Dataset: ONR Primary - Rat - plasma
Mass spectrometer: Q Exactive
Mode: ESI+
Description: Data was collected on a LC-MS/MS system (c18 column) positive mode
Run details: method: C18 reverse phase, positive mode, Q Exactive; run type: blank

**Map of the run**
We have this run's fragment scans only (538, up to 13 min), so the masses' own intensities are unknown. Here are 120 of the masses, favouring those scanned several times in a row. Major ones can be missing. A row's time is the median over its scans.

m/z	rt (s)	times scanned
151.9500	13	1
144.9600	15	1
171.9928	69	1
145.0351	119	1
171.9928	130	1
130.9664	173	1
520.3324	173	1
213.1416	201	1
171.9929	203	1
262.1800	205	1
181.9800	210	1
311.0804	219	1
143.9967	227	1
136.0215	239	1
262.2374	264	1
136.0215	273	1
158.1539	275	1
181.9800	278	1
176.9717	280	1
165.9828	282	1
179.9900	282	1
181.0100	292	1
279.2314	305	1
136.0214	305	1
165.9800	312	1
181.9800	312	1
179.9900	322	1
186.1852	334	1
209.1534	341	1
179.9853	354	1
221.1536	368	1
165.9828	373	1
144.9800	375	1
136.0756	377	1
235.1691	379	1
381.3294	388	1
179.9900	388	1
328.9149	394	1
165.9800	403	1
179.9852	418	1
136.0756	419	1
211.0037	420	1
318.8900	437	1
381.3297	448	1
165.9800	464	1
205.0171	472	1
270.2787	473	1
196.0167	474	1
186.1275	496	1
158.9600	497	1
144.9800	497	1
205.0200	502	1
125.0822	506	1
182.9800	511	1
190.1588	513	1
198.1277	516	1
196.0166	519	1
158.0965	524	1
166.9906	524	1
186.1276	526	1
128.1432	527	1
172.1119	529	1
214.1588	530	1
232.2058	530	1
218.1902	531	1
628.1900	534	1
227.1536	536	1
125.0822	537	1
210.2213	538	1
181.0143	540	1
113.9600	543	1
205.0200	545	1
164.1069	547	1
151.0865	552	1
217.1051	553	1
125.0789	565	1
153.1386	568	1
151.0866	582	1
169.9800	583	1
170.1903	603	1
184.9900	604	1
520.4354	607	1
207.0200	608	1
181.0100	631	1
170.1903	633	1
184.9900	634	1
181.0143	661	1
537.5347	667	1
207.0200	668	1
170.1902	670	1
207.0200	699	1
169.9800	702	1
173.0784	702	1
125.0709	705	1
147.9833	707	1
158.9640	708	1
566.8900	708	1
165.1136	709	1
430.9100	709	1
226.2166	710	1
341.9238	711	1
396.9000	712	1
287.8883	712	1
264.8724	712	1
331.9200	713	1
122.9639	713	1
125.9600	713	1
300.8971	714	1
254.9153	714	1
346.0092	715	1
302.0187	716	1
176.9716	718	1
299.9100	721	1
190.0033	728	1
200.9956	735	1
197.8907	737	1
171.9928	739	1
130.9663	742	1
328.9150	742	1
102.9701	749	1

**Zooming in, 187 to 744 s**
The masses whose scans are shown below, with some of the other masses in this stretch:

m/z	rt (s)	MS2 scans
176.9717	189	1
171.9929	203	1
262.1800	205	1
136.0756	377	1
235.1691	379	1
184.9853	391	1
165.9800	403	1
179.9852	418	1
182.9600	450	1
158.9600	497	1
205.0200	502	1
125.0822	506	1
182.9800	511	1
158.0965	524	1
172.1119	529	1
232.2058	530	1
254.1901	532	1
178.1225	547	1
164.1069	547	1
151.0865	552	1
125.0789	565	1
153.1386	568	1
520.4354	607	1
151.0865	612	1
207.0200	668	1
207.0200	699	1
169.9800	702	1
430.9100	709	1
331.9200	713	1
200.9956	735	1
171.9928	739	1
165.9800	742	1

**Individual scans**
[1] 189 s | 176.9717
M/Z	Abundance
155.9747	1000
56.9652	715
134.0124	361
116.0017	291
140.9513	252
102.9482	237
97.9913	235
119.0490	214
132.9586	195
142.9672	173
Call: Reads as inorganic or metal-containing ion. (p = 0.80)

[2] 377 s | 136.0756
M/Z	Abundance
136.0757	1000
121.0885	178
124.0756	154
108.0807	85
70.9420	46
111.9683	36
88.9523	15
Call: Mass differences fit CO to 108.0807. The ion is C8H10NO+.

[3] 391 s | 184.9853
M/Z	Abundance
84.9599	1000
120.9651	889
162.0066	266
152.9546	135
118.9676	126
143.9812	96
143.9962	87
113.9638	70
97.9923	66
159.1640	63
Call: Reads as inorganic or metal-containing ion. (p = 0.80)

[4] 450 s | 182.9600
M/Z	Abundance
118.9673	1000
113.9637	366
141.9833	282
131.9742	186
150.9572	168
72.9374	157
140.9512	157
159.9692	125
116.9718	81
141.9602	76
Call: Reads as inorganic or metal-containing ion. (p = 0.80)

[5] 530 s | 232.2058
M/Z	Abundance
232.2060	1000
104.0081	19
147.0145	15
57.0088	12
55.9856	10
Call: The ion is C16H26N+. A better scan would help confirm this.

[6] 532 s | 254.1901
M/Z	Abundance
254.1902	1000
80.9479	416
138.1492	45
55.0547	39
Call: Tentative composition C18H24N+.

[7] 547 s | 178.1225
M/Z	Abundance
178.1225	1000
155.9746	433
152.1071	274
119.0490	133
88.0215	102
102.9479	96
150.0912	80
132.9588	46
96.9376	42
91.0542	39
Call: Mass differences fit C2H4 to 150.0912, C3H9N to 119.0490. Tentative composition C11H16NO+. This spectrum alone may not be enough to confirm it.

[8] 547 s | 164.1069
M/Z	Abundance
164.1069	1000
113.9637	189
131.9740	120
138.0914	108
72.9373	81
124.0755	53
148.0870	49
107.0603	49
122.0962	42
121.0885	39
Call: Mass differences fit C2H2O to 122.0962. Peaks explained: 138.0914 C8H12NO+, 124.0755 C7H10NO+, 122.0962 C8H12N+. Likely formula C10H13NO ([M+H]+, ion C10H14NO+).

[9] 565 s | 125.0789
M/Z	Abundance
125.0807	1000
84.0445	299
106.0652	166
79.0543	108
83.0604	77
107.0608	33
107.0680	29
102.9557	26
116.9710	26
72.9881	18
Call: Likely formula C7H9NO ([M+H]+, ion C7H10NO+). The selected precursor is its M+1 isotope peak. (p = 0.91)

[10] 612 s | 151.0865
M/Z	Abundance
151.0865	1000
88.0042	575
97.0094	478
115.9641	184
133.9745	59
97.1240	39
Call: Tentative composition C8H11N2O+.

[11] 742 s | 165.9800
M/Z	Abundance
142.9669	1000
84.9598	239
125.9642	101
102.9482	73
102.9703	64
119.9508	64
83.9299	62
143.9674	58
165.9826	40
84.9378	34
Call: Reads as inorganic or metal-containing ion. (p = 0.80)

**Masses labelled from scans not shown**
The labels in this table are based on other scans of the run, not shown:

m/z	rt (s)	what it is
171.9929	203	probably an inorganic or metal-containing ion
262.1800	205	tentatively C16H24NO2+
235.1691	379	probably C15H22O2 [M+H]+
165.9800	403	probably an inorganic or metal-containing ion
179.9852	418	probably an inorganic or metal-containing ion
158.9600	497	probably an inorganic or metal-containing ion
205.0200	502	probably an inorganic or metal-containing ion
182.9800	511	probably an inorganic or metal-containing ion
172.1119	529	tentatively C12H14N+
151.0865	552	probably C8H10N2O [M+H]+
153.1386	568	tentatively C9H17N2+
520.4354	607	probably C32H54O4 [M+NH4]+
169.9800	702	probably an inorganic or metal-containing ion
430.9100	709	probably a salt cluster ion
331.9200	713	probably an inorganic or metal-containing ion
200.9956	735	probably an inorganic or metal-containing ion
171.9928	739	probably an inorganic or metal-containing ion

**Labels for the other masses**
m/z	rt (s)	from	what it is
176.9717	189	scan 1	probably an inorganic or metal-containing ion
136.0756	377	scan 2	probably C8H10NO+
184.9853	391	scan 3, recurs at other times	probably an inorganic or metal-containing ion (perhaps background, or a peak's tail)
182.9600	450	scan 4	probably an inorganic or metal-containing ion
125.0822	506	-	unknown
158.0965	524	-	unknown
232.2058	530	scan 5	probably C16H26N+
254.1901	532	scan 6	tentatively C18H24N+
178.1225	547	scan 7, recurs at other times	tentatively C11H16NO+ (perhaps background, or a peak's tail)
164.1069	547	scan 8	probably C10H13NO [M+H]+
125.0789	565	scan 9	perhaps an isotope peak of C7H10NO+
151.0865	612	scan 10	tentatively C8H11N2O+
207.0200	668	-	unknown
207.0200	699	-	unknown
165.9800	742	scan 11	probably an inorganic or metal-containing ion